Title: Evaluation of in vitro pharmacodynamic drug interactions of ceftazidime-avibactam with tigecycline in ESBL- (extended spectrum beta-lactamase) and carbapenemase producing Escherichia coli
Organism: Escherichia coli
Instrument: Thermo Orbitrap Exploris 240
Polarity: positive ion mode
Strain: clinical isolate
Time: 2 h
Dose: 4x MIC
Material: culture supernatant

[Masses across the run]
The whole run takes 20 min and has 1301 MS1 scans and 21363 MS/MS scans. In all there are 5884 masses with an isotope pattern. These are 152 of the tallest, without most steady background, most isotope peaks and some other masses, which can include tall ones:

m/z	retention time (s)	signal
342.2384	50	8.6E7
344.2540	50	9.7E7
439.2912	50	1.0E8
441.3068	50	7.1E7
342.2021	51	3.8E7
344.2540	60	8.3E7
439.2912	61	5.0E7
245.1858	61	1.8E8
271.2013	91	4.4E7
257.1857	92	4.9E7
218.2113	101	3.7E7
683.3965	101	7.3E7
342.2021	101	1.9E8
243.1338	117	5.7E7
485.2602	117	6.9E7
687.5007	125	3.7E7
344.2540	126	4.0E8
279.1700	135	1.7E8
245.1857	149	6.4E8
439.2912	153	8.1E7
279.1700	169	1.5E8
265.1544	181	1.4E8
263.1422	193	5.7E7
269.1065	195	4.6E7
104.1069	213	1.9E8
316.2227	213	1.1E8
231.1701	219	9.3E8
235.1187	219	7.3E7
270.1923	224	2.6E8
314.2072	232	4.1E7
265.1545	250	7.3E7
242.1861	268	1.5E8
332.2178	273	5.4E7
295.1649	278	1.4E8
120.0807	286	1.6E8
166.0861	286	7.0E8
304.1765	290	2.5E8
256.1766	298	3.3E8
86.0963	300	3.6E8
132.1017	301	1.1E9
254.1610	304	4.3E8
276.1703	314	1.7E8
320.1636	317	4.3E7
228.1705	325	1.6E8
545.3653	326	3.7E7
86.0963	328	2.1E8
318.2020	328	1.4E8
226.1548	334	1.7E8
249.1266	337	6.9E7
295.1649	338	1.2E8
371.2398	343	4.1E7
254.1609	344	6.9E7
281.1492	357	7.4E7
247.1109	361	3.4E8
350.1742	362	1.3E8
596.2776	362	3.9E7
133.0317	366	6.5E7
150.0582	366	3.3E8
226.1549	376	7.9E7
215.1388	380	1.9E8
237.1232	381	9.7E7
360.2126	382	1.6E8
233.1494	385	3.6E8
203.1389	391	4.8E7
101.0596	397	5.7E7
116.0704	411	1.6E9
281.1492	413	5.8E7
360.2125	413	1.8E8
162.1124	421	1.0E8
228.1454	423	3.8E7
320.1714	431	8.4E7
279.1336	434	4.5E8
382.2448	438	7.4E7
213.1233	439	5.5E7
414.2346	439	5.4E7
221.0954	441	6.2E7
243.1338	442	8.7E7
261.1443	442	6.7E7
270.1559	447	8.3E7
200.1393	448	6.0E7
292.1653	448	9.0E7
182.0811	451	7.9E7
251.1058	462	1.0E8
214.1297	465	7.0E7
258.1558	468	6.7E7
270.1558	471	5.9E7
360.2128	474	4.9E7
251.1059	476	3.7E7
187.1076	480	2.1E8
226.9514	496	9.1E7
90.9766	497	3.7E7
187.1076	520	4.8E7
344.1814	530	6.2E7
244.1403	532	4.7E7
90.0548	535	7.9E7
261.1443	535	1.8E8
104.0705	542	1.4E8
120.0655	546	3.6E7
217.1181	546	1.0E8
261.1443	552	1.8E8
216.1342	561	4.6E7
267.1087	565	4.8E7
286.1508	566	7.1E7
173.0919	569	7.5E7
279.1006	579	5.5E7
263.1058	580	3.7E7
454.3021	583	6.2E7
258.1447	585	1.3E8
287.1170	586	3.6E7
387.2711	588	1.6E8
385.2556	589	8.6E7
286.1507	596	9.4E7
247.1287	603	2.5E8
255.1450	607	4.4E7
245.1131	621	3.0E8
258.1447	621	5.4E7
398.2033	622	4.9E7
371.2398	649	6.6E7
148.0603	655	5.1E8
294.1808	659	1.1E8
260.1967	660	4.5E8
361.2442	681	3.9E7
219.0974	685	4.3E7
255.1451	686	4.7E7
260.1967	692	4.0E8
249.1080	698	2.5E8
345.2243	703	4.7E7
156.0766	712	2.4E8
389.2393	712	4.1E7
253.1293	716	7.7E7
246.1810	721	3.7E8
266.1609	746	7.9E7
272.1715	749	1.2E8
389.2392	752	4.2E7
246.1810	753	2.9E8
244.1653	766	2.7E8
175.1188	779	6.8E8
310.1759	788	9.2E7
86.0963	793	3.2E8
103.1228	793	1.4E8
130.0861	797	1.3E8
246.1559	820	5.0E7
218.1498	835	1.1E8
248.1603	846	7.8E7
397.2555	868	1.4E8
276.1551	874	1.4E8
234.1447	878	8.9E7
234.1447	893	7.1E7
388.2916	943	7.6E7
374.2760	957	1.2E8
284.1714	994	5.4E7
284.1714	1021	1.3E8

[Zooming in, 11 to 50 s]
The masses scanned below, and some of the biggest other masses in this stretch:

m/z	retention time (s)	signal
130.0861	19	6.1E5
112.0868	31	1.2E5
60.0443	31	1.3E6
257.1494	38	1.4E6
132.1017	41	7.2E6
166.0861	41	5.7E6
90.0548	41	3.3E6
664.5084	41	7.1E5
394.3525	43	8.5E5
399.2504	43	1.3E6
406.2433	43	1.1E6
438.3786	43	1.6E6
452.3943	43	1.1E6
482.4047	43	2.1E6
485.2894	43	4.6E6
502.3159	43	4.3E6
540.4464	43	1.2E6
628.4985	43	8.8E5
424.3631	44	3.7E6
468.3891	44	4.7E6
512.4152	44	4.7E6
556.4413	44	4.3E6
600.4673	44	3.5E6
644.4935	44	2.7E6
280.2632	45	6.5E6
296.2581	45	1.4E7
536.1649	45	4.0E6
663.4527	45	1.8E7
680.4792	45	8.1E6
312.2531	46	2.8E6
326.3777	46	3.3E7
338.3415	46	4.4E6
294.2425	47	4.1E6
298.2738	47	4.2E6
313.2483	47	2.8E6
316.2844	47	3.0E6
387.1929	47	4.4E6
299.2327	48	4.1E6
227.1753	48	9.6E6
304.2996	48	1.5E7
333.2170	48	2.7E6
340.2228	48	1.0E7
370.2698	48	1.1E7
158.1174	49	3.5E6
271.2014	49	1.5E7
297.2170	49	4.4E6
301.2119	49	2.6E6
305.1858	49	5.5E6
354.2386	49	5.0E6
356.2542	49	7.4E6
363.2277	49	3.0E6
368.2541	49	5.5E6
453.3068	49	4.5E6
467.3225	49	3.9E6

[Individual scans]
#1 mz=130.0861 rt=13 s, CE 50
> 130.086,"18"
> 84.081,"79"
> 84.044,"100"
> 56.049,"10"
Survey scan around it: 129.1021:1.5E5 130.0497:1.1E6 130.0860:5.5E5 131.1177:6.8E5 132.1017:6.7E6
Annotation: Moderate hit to Pipecolic acid, O=C(O)C1CCCCN1; C6H11NO2 as [M+H]+. The formula is firmer than the structure.
Annotated peaks: m/z 56.049 C3H6N+ (C3H6O2 lost) | m/z 84.044 C4H6NO+ (C2H6O lost) | m/z 84.081 C5H10N+ (CH2O2 lost) | m/z 130.086 precursor

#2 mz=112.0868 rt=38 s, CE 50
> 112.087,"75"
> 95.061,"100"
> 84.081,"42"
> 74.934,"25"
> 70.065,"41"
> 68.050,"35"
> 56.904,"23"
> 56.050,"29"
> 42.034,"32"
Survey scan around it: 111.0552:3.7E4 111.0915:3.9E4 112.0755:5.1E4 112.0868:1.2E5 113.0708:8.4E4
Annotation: C5H10N3+; most likely C5H9N3 as [M+H]+. No structure assigned. (p = 0.96).
Annotated peaks: m/z 42.034 C2H4N+ (C3H6N2 lost) | m/z 56.050 C3H6N+ (C2H4N2 lost) | m/z 68.050 C4H6N+ (CH4N2 lost) | m/z 70.065 C4H8N+ (CH2N2 lost) | m/z 95.061 C5H7N2+ (NH3 lost) | m/z 112.087 precursor
Structure candidates for C5H9N3 [M+H]+, most likely first: Histamine, NCCc1c[nH]cn1, p=0.10 | 2,5-dihydropyrrole-1-carboximidamide, N=C(N)N1CC=CC1, p=0.04 | none of these, p=0.86

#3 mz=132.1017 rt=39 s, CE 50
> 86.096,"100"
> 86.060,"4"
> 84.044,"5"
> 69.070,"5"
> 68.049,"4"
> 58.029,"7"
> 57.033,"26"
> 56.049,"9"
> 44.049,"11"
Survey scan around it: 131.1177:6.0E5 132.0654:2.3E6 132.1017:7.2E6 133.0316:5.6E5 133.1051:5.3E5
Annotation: Ion formula C6H14NO2+; adduct and structure open. (p = 1.00). Likely class: Carboxylic acids and derivatives.
Annotated peaks: m/z 44.049 C2H6N+ (C4H8O2 lost) | m/z 56.049 C3H6N+ (C3H8O2 lost) | m/z 57.033 C3H5O+ (C3H9NO lost) | m/z 58.029 C2H4NO+ (C4H10O lost) | m/z 68.049 C4H6N+ | m/z 69.070 C5H9+ (CH5NO2 lost) | m/z 84.044 C4H6NO+ | m/z 86.060 C4H8NO+ (C2H6O lost) | m/z 86.096 C5H12N+ (CH2O2 lost)

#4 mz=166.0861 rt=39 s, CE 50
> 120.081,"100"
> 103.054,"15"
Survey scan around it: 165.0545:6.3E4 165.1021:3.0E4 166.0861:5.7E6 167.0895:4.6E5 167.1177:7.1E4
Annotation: Neutral formula C9H11NO2 ([M+H]+); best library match Phenylalanine, SMILES NC(Cc1ccccc1)C(=O)O.
Annotated peaks: m/z 103.054 C8H7+ (CH5NO2 lost) | m/z 120.081 C8H10N+ (CH2O2 lost)

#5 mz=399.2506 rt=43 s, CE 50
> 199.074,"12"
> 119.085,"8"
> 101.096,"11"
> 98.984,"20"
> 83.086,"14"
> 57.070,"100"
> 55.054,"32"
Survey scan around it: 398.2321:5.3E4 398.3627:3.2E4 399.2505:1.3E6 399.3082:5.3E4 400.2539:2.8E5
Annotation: C18H39O7P, seen as [M+H]+. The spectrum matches Tri(butoxyethyl)phosphate, CCCCOCCOP(=O)(OCCOCCCC)OCCOCCCC (MSI level 2). Belongs to Organic acids and derivatives / Organic phosphoric acids and derivatives.
Annotated peaks: m/z 55.054 C4H7+ | m/z 57.070 C4H9+ (piece *CCCC) | m/z 83.086 C6H11+ | m/z 98.984 H4O4P+

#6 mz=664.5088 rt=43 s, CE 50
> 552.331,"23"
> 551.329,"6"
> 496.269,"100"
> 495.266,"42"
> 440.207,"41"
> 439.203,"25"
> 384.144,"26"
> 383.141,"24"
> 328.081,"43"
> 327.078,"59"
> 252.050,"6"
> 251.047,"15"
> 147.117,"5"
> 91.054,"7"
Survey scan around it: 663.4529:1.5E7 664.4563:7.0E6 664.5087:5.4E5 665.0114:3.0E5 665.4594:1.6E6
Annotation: Low-mass fragments fit 147.117 C11H15+, 91.054 C7H7+. The spectrum may be mixed.

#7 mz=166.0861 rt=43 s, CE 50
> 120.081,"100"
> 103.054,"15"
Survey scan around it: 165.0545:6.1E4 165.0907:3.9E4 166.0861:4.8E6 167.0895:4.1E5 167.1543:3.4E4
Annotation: Neutral formula C9H11NO2 ([M+H]+); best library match Phenylalanine, SMILES NC(Cc1ccccc1)C(=O)O. (Carboxylic acids and derivatives).
Annotated peaks: m/z 103.054 C8H7+ (CH5NO2 lost) | m/z 120.081 C8H10N+ (CH2O2 lost)

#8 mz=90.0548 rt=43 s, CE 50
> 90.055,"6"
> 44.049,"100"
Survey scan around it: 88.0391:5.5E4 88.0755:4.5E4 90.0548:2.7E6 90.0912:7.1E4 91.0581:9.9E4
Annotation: Ion formula C3H8NO2+; adduct and structure open. Possibly formed in the source. (p = 1.00).
Annotated peaks: m/z 44.049 C2H6N+ (CH2O2 lost) | m/z 90.055 precursor

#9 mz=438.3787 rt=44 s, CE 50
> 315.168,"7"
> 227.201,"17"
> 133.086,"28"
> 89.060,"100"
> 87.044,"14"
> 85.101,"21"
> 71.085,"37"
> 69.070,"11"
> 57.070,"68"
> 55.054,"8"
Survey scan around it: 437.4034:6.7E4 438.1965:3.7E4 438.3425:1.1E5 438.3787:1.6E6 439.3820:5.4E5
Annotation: C23H52NO6+; most likely C23H48O6 as [M+NH4]+. No structure assigned. (p = 0.93). Likely class: Organooxygen compounds.
Annotated peaks: m/z 55.054 C4H7+ | m/z 57.070 C4H9+ | m/z 69.070 C5H9+ | m/z 71.085 C5H11+ | m/z 85.101 C6H13+ | m/z 87.044 C4H7O2+ | m/z 227.201 C14H27O2+
Structure candidates for C23H48O6 [M+NH4]+, most likely first: 2-[2-[2-[2-(2-tridecoxyethoxy)ethoxy]ethoxy]ethoxy]ethanol, CCCCCCCCCCCCCOCCOCCOCCOCCOCCO, p=0.28 | none of these, p=0.72

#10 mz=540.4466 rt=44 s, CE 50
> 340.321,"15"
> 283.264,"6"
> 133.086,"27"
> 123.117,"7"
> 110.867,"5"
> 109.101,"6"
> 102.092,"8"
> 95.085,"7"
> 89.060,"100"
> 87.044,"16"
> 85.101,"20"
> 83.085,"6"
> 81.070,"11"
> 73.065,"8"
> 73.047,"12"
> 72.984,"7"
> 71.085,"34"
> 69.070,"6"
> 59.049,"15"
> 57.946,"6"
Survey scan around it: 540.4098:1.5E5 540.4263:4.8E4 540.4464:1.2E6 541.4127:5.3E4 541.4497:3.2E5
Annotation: C28H62NO8+; most likely C28H58O8 as [M+NH4]+. No structure assigned. (p = 0.95). Likely class: Organooxygen compounds.
Annotated peaks: m/z 59.049 C3H7O+ | m/z 69.070 C5H9+ | m/z 71.085 C5H11+ | m/z 73.065 C4H9O+ | m/z 81.070 C6H9+ | m/z 83.085 C6H11+ | m/z 85.101 C6H13+ | m/z 87.044 C4H7O2+ | m/z 95.085 C7H11+ | m/z 109.101 C8H13+ | m/z 123.117 C9H15+ | m/z 283.264 C18H35O2+
Structure candidates for C28H58O8 [M+NH4]+, most likely first: CCCCCCCCCCCCCCOCCOCCOCCOCCOCCOCCOCCO, p=0.44 | none of these, p=0.56

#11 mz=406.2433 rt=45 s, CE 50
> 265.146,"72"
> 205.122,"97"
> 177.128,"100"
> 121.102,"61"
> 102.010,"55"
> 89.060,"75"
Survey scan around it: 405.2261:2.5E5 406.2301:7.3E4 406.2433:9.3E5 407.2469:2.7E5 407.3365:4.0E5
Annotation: C19H36NO8+; most likely C19H32O8 as [M+NH4]+. No structure assigned. This scan alone may not settle the call. (p = 0.71).
Annotated peaks: m/z 89.060 C4H9O2+ | m/z 121.102 C9H13+ | m/z 177.128 C12H17O+ | m/z 205.122 C13H17O2+

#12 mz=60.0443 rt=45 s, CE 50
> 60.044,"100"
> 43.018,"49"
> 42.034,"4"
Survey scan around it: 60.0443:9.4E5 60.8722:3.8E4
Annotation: Ion formula C2H6NO+; adduct and structure open. (p = 1.00). Likely class: Carboximidic acids and derivatives.
Annotated peaks: m/z 42.034 C2H4N+ (H2O lost) | m/z 43.018 C2H3O+ (NH3 lost) | m/z 60.044 precursor

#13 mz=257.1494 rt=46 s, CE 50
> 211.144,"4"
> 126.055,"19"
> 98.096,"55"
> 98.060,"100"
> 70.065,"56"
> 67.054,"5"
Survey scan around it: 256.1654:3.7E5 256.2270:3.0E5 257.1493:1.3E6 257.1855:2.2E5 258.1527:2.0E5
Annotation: Ion formula C12H21N2O4+; adduct and structure open. (p = 0.90). Likely class: Carboxylic acids and derivatives.
Annotated peaks: m/z 67.054 C5H7+ | m/z 70.065 C4H8N+ | m/z 98.060 C5H8NO+ | m/z 98.096 C6H12N+ | m/z 126.055 C6H8NO2+ | m/z 211.144 C11H19N2O2+ (CH2O2 lost)
Structure candidates for C12H20N2O4 [M+H]+, most likely first: CCC(C)C(NC(=O)C1CCCN1C=O)C(=O)O (in silico), p=0.06 | CC(C)CC(NC(=O)C1CCCN1C=O)C(=O)O (in silico), p=0.04 | none of these, p=0.90

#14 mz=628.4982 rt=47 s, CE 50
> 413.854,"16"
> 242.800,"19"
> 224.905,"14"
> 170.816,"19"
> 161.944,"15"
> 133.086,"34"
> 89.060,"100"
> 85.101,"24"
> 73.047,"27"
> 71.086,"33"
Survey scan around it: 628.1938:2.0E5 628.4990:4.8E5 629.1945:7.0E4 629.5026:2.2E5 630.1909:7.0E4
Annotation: C32H70NO10+; most likely C32H66O10 as [M+NH4]+. No structure assigned. (p = 0.85).
Annotated peaks: m/z 71.086 C5H11+ | m/z 85.101 C6H13+ | m/z 89.060 C4H9O2+ | m/z 133.086 C6H13O3+
Structure candidates for C32H66O10 [M+NH4]+, most likely first: CCCCCCCCCCCCCCOCCOCCOCCOCCOCCOCCOCCOCCOCCO, p=0.48 | CCCCCCCCCCCCOCCOCCOCCOCCOCCOCCOCCOCCOCCOCC, p=0.12 | CCCCCCCCCCCCOCC(C)OCC(C)OCCOCCOCCOCCOCCOCCOCCO, p=0.03 | none of these, p=0.37

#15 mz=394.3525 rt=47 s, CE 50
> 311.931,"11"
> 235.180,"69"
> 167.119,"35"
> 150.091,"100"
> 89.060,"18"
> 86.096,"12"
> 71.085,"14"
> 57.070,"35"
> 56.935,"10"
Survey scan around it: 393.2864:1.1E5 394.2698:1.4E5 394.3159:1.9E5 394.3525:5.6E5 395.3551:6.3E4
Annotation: Ion formula probably C21H48NO5+. This scan alone may not settle the call.

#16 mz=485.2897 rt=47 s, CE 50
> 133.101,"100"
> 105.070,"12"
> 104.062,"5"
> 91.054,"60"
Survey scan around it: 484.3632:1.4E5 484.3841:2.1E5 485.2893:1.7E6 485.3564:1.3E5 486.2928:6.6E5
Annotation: [M+H]+ of C29H40O6, probably CCCc1ccc(C2OC(C(O)CO)C3OC(c4ccc(CCC)cc4)OC(CCC)C3O2)cc1. (p = 0.87). Likely class: Benzene and substituted derivatives.
Annotated peaks: m/z 91.054 C7H7+ benzyl/tropylium | m/z 105.070 C8H9+ | m/z 133.101 C10H13+
Structure candidates for C29H40O6 [M+H]+, most likely first: CCCc1ccc(C2OC(C(O)CO)C3OC(c4ccc(CCC)cc4)OC(CCC)C3O2)cc1, p=0.87 | none of these, p=0.13

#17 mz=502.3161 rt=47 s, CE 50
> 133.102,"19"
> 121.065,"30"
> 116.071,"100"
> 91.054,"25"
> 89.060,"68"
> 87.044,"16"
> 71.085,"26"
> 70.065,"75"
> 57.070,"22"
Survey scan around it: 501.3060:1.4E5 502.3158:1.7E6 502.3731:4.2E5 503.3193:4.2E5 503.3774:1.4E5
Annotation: Elutes with scan 16, and the two masses fit one molecule, C29H40O6, as [M+H]+ there and [M+NH4]+ here. So this ion is probably C29H44NO6+.
Annotated peaks: m/z 57.070 C4H9+ | m/z 70.065 C4H8N+ | m/z 71.085 C5H11+ | m/z 87.044 C4H7O2+ | m/z 91.054 C7H7+ | m/z 116.071 C5H10NO2+ | m/z 121.065 C8H9O+ | m/z 133.102 C10H13+

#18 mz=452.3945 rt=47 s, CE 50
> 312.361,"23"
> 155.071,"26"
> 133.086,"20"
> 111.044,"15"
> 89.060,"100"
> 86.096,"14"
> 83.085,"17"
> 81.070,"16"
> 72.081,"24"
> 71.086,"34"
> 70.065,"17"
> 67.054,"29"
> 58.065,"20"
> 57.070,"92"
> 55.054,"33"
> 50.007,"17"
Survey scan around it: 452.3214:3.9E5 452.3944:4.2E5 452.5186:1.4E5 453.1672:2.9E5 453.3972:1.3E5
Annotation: Ion formula C24H54NO6+; adduct and structure open. (p = 0.96). Likely class: Organooxygen compounds.
Annotated peaks: m/z 55.054 C4H7+ | m/z 57.070 C4H9+ | m/z 67.054 C5H7+ | m/z 71.086 C5H11+ | m/z 81.070 C6H9+ | m/z 83.085 C6H11+ | m/z 111.044 C6H7O2+ | m/z 155.071 C8H11O3+ | m/z 312.361 C21H46N+

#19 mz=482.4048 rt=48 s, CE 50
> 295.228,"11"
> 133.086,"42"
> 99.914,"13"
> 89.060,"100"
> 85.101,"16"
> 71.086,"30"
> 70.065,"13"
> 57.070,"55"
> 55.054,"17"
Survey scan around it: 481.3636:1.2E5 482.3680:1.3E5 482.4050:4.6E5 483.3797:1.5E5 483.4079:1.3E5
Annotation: C25H56NO7+; most likely C25H52O7 as [M+NH4]+. No structure assigned. (p = 0.95). Likely class: Organooxygen compounds.
Annotated peaks: m/z 55.054 C4H7+ | m/z 57.070 C4H9+ | m/z 71.086 C5H11+ | m/z 85.101 C6H13+
Structure candidates for C25H52O7 [M+NH4]+, most likely first: CCCCCCCCCCCCCOCCOCCOCCOCCOCCOCCO, p=0.48 | none of these, p=0.52

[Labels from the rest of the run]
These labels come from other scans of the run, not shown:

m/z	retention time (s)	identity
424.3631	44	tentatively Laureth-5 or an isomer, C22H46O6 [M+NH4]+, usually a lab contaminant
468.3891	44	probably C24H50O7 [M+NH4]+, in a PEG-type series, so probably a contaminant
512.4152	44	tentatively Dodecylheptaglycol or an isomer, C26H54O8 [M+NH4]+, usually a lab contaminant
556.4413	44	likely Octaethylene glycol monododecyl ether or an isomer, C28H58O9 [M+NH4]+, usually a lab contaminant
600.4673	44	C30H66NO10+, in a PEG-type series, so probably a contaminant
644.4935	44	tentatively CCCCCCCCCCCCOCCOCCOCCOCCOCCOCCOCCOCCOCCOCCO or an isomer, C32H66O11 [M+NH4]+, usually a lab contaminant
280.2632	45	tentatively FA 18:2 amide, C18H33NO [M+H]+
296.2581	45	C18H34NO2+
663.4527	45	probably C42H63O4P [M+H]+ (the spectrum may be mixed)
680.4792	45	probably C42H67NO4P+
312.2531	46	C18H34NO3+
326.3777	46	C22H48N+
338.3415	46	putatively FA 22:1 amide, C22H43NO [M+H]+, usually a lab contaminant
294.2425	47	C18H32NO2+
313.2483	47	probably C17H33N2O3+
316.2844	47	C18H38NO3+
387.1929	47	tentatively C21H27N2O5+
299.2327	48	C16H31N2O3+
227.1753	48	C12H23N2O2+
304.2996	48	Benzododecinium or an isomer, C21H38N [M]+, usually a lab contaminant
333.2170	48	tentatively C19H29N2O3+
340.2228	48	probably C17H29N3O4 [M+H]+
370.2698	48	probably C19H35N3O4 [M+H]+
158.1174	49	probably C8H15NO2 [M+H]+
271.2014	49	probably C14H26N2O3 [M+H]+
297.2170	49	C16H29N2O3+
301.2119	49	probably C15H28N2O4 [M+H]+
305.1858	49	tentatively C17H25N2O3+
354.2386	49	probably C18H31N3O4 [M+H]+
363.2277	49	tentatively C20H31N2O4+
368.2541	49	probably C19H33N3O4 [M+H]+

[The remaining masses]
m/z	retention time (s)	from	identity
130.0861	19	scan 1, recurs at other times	tentatively Pipecolic acid or an isomer, C6H11NO2 [M+H]+ (perhaps background, or a peak's tail)
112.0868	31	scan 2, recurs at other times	probably C5H9N3 [M+H]+ (perhaps background, or a peak's tail)
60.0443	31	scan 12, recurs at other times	C2H6NO+ (perhaps background, or a peak's tail)
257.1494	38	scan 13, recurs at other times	C12H21N2O4+ (perhaps background, or a peak's tail)
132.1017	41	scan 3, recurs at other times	C6H14NO2+ (perhaps background, or a peak's tail)
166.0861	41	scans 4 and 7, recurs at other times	putatively Phenylalanine, C9H11NO2 [M+H]+ (perhaps background, or a peak's tail)
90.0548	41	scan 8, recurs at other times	C3H8NO2+ (perhaps background, or a peak's tail)
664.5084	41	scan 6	unknown
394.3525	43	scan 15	tentatively C21H48NO5+
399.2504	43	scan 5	putatively Tri(butoxyethyl)phosphate, C18H39O7P [M+H]+, usually a lab contaminant
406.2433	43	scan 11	probably C19H32O8 [M+NH4]+
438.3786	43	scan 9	probably C23H48O6 [M+NH4]+
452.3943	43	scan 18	C24H54NO6+
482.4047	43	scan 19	probably C25H52O7 [M+NH4]+
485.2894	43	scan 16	likely CCCc1ccc(C2OC(C(O)CO)C3OC(c4ccc(CCC)cc4)OC(CCC)C3O2)cc1, C29H40O6 [M+H]+
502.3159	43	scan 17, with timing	probably [M+NH4]+ of the molecule that gives 485.2894 (C29H40O6)
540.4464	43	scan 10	probably C28H58O8 [M+NH4]+
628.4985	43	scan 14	probably C32H66O10 [M+NH4]+
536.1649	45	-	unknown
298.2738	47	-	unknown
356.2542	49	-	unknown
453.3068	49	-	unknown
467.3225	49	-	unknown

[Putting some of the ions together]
- At 43 s, 2 masses probably come from one molecule, likely CCCc1ccc(C2OC(C(O)CO)C3OC(c4ccc(CCC)cc4)OC(CCC)C3O2)cc1 (C29H40O6): 485.2894 [M+H]+ and 502.3159 [M+NH4]+.